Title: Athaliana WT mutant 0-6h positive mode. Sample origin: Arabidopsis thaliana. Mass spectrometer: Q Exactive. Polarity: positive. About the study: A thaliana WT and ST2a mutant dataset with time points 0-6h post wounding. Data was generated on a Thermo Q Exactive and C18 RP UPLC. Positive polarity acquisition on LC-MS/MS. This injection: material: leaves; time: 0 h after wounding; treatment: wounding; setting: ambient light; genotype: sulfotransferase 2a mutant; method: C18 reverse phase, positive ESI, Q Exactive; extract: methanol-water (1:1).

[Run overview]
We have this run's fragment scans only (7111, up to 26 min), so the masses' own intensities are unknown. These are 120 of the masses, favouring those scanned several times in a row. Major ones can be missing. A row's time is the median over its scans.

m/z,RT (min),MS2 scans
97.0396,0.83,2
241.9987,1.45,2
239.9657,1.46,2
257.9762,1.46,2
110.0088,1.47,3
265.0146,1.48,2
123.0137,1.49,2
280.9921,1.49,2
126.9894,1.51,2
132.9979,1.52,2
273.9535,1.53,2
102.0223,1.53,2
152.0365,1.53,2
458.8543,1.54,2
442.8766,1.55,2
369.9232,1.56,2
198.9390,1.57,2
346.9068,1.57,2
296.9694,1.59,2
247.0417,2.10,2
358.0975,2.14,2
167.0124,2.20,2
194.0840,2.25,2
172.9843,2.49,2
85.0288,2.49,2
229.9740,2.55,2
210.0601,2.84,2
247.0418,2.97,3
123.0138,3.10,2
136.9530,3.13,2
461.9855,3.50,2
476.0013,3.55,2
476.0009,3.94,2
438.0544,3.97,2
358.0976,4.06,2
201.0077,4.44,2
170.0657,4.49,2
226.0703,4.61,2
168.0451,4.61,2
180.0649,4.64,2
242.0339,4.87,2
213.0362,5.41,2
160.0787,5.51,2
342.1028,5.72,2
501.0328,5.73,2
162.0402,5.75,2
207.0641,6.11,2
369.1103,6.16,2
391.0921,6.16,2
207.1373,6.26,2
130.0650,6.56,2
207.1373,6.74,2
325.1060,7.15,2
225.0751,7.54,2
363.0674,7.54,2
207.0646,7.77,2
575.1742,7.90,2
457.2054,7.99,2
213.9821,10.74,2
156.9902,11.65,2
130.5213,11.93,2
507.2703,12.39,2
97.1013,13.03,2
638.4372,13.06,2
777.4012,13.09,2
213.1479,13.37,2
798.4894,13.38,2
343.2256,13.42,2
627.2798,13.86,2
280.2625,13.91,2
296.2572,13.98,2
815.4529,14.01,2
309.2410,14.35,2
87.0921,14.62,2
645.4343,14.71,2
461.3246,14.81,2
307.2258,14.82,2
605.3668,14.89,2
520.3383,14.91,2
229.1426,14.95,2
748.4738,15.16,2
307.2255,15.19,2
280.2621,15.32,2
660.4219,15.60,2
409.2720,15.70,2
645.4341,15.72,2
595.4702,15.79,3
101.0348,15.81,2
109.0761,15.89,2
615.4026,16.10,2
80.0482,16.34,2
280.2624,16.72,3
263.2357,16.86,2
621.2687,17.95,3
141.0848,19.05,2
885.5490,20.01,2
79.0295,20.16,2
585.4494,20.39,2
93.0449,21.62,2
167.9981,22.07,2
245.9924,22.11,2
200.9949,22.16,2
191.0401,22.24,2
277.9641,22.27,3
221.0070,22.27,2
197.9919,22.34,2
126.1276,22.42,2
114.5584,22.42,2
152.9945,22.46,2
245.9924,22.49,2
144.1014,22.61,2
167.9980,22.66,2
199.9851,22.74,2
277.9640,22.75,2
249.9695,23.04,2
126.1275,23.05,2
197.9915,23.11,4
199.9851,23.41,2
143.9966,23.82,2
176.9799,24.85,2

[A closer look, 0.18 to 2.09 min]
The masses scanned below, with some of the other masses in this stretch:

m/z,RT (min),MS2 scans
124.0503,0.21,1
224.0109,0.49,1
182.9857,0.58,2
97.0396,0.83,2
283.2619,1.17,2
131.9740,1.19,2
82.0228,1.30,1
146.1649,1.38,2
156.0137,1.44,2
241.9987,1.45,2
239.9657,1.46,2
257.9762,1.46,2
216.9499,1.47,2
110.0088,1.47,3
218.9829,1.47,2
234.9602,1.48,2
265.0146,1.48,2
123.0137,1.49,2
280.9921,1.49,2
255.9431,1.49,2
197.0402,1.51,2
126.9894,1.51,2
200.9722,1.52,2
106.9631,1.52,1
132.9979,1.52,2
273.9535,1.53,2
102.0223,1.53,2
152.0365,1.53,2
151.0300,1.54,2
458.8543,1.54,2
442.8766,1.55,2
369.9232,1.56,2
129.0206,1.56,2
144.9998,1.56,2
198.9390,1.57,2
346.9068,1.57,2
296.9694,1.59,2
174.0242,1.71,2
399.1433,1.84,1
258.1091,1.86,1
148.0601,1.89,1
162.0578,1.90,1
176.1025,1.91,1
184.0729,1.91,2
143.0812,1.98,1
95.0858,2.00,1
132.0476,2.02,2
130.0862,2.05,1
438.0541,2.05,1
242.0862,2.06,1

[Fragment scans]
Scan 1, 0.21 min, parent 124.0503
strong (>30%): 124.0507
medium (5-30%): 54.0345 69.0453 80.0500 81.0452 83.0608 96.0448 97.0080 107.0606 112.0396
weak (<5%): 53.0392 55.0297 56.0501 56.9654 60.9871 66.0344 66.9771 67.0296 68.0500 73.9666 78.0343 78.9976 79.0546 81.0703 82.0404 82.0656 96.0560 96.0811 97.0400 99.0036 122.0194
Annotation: Ion formula probably C5H6N3O+. This spectrum alone may not be enough to confirm it.

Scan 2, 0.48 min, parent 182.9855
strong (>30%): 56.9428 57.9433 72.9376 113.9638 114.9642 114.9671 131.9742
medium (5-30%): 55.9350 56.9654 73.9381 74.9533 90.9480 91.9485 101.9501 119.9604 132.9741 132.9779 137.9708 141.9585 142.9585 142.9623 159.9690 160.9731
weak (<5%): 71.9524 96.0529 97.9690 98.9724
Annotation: Likely inorganic or metal-containing ion.

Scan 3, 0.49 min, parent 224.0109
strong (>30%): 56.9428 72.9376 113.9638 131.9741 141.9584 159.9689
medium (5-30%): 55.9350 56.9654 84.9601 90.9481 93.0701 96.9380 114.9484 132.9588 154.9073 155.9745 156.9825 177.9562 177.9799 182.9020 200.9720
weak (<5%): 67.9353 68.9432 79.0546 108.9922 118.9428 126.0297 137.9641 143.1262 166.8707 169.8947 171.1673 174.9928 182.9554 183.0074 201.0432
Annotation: Likely inorganic or metal-containing ion.

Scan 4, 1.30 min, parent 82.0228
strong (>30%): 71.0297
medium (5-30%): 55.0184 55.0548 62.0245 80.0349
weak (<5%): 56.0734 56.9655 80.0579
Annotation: Formula: undetermined. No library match.

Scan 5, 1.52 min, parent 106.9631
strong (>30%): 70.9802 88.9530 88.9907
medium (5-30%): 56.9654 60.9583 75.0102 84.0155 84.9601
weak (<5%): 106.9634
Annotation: Losses from the precursor: H2O to 88.9530, CH2O2 to 60.9583. Formula: undetermined. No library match.

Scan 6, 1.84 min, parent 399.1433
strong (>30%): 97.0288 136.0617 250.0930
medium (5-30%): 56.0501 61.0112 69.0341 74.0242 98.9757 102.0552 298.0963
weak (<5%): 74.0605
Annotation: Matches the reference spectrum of S-adenosyl-L-methionine. Formula C15H22N6O5S, ion [M+H]+, structure C[S+](CCC(N)C(=O)[O-])CC1OC(n2cnc3c(N)ncnc32)C(O)C1O. Class: 5-deoxyribonucleosides.
Assigned peaks: 102.0552: C4H8NO2+; 97.0288: C5H5O2+; 74.0605: C3H8NO+; 74.0242: C2H4NO2+; 69.0341: C4H5O+; 61.0112: C2H5S+; 56.0501: C3H6N+

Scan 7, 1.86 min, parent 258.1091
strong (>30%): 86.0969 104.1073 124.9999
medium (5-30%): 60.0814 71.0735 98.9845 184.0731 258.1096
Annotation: Putatively Glycero-3-phosphocholine (C8H20NO6P, [M+H]+): O(CC(O)CO)P(=O)([O-])OCC[N+](C)(C)C. (Lipids and lipid-like molecules / Glycerophospholipids).
Assigned peaks: 258.1096: precursor; 184.0731: C5H15NO4P+ (C3H6O2 lost); 124.9999: C2H6O4P+; 104.1073: C5H14NO+; 98.9845: H4O4P+; 86.0969: C5H12N+; 60.0814: C3H10N+

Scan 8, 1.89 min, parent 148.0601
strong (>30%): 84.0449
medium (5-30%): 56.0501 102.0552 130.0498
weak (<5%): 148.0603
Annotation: Level 2: glutamic acid | C5H9NO4 | [M+H]+ | NC(CCC(=O)O)C(=O)O No standard was run, so an isomer is possible. (Organic acids and derivatives > Carboxylic acids and derivatives).
Assigned peaks: 148.0603: precursor; 130.0498: C5H8NO3+ (H2O lost); 102.0552: C4H8NO2+ (CH2O2 lost); 84.0449: C4H6NO+ (CH2O2 + H2O lost); 56.0501: C3H6N+ (C2H4O4 lost)

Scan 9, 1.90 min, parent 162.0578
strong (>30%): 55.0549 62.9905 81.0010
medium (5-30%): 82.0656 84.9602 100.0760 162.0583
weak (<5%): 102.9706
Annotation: Ion formula C6H12NO2S+; adduct and structure open. Likely class: Sulfonyls.
Assigned peaks: 162.0583: precursor; 100.0760: C5H10NO+ (CH2OS lost); 82.0656: C5H8N+ (CH4O2S lost); 81.0010: CH5O2S+ (C5H7N lost); 62.9905: CH3OS+ (C5H9NO lost); 55.0549: C4H7+

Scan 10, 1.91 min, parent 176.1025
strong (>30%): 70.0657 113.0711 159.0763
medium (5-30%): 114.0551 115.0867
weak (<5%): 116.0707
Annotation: C6H13N3O3, seen as [M+H]+. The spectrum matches Citrulline, N=C(O)NCCCC(N)C(=O)O (MSI level 2). Isomers are not excluded. Belongs to Carboxylic acids and derivatives.
Assigned peaks: 159.0763: C6H11N2O3+ (NH3 lost); 116.0707: C5H10NO2+ (piece *CCCC(N)C(=O)O); 115.0867: C5H11N2O+ (CH3NO2 lost); 114.0551: C5H8NO2+ (CH6N2O lost); 113.0711: C5H9N2O+ (CH5NO2 lost); 70.0657: C4H8N+

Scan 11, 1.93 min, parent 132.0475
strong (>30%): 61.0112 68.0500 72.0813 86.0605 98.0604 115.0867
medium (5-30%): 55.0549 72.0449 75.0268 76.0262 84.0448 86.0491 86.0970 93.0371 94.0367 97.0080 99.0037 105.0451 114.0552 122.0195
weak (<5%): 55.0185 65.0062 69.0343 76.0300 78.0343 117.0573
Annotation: Ion formula C5H10NOS+; adduct and structure open.
Assigned peaks: 98.0604: C5H8NO+ (H2S lost); 93.0371: C3H9OS+ (C2HN lost); 86.0605: C4H8NO+ (CH2S lost); 84.0448: C4H6NO+ (CH4S lost); 75.0268: C3H7S+ (C2H3NO lost); 72.0813: C4H10N+ (COS lost); 72.0449: C3H6NO+ (C2H4S lost); 68.0500: C4H6N+ (CH4OS lost); 65.0062: CH5OS+ (C4H5N lost); 61.0112: C2H5S+ (C3H5NO lost); 55.0549: C4H7+ (CH3NOS lost); 55.0185: C3H3O+ (C2H7NS lost)

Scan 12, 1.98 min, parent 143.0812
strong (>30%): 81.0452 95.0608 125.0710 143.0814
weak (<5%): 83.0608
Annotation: Likely formula C6H10N2O2 ([M+H]+, ion C6H11N2O2+).
Assigned peaks: 143.0814: precursor; 125.0710: C6H9N2O+ (H2O lost); 95.0608: C5H7N2+ (CH4O2 lost); 81.0452: C4H5N2+ (C2H6O2 lost)

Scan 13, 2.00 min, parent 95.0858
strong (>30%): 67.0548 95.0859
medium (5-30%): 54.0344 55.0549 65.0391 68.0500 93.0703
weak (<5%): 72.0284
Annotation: Ion formula C7H11+; adduct and structure open.
Candidates for C7H12O [M+H-H2O]+, with the chance of each: 13% 2E,4Z-Heptadien-1-ol, CCC=CC=CCO; 87% not listed
Assigned peaks: 95.0859: precursor; 67.0548: C5H7+ (C2H4 lost); 65.0391: C5H5+ (C2H6 lost); 55.0549: C4H7+ (C3H4 lost)

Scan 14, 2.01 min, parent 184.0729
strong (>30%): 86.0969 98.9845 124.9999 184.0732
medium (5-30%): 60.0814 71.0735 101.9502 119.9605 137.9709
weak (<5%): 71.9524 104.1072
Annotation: C5H15NO4P, seen as [M]+. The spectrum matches Phosphocholine, C[N+](C)(C)CCOP(=O)(O)O (MSI level 2). Belongs to Organonitrogen compounds.
Assigned peaks: 184.0732: precursor; 124.9999: C2H6O4P+ (C3H9N lost); 104.1072: C5H14NO+ choline; 98.9845: H4O4P+ (C5H11N lost); 86.0969: C5H12N+ (H3PO4 lost); 60.0814: C3H10N+ protonated trimethylamine

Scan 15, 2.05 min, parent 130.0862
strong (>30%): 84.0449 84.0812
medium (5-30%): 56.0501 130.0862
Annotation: Likely formula C6H11NO2 ([M+H]+, ion C6H12NO2+). Likely class: Carboxylic acids and derivatives.
Candidates for C6H11NO2 [M+H]+, with the chance of each: 46% Pipecolic acid, O=C(O)C1CCCCN1; 54% not listed
Assigned peaks: 130.0862: precursor; 84.0812: C5H10N+ (CH2O2 lost); 84.0449: C4H6NO+ (C2H6O lost); 56.0501: C3H6N+ (C3H6O2 lost)

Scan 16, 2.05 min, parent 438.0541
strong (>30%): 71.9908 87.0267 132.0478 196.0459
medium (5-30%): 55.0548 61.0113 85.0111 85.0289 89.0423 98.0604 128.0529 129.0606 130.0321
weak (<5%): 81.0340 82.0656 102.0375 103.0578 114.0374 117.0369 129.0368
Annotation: Glucoraphanin, C12H23NO10S3, [M+H]+, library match (level 2). SMILES CS(=O)CCCCC(=NOS(=O)(=O)O)SC1OC(CO)C(O)C(O)C1O. Belongs to Organic oxygen compounds / Organooxygen compounds.
Assigned peaks: 132.0478: C5H10NOS+; 130.0321: C5H8NOS+; 129.0368: C6H9OS+; 128.0529: C6H10NS+; 117.0369: C5H9OS+; 114.0374: C5H8NS+; 103.0578: C5H11S+; 102.0375: C4H8NS+; 98.0604: C5H8NO+; 89.0423: C4H9S+; 87.0267: C4H7S+; 85.0289: C4H5O2+; 85.0111: C4H5S+; 82.0656: C5H8N+; 81.0340: C5H5O+; 71.9908: C2H2NS+; 61.0113: C2H5S+; 55.0548: C4H7+

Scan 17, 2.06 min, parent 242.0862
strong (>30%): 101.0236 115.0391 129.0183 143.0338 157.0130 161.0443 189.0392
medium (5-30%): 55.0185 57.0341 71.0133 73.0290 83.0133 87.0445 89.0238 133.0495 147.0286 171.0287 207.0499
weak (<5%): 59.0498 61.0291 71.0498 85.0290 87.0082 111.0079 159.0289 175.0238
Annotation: Likely formula C7H12O8 ([M+NH4]+, ion C7H16NO8+).
Assigned peaks: 207.0499: C7H11O7+ (H2O + NH3 lost); 189.0392: C7H9O6+ (2 H2O + NH3 lost); 175.0238: C6H7O6+; 171.0287: C7H7O5+; 161.0443: C6H9O5+; 157.0130: C6H5O5+; 147.0286: C5H7O5+; 143.0338: C6H7O4+; 133.0495: C5H9O4+; 129.0183: C5H5O4+; 115.0391: C5H7O3+; 101.0236: C4H5O3+; 89.0238: C3H5O3+; 87.0445: C4H7O2+; 83.0133: C4H3O2+; 73.0290: C3H5O2+; 71.0133: C3H3O2+; 61.0291: C2H5O2+; 59.0498: C3H7O+; 57.0341: C3H5O+; 55.0185: C3H3O+

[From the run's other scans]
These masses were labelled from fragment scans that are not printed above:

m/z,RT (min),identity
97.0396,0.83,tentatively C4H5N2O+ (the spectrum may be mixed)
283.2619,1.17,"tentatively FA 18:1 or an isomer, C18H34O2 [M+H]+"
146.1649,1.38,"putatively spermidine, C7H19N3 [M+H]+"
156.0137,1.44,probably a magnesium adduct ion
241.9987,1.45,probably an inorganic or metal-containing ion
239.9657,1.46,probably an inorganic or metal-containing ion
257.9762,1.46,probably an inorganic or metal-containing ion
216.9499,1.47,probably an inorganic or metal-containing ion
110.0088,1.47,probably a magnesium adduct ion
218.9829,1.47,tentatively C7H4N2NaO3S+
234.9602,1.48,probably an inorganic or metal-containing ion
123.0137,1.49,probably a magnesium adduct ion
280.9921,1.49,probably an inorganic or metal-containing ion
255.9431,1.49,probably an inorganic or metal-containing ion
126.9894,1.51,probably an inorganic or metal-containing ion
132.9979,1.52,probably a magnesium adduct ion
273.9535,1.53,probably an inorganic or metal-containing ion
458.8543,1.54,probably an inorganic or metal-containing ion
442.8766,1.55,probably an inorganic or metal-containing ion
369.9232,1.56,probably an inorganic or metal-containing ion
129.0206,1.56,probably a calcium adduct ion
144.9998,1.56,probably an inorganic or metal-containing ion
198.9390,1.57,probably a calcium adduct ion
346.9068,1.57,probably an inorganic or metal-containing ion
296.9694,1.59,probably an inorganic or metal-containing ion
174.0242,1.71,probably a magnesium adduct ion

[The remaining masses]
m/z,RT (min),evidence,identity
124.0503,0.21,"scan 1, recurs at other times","tentatively C5H6N3O+ (perhaps background, or a peak's tail)"
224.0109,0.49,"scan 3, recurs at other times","probably an inorganic or metal-containing ion (perhaps background, or a peak's tail)"
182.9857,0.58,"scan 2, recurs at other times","probably an inorganic or metal-containing ion (perhaps background, or a peak's tail)"
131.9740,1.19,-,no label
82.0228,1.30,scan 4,no label
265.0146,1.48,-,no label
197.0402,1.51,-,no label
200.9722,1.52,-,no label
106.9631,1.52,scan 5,no label
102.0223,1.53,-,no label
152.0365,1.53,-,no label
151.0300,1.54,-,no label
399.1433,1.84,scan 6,"putatively S-adenosyl-L-methionine, C15H22N6O5S [M+H]+"
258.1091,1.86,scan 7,"putatively Glycero-3-phosphocholine, C8H20NO6P [M+H]+"
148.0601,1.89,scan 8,"putatively glutamic acid, C5H9NO4 [M+H]+"
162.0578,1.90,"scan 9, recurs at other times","C6H12NO2S+ (perhaps background, or a peak's tail)"
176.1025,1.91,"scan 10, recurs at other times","putatively Citrulline, C6H13N3O3 [M+H]+ (perhaps background, or a peak's tail)"
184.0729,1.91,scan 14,"putatively Phosphocholine, C5H15NO4P [M]+"
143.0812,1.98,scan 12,probably C6H10N2O2 [M+H]+
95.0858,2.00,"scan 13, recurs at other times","C7H11+ (perhaps background, or a peak's tail)"
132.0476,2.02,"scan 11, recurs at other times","C5H10NOS+ (perhaps background, or a peak's tail)"
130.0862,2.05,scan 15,probably C6H11NO2 [M+H]+
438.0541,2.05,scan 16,"putatively Glucoraphanin, C12H23NO10S3 [M+H]+"
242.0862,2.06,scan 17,probably C7H12O8 [M+NH4]+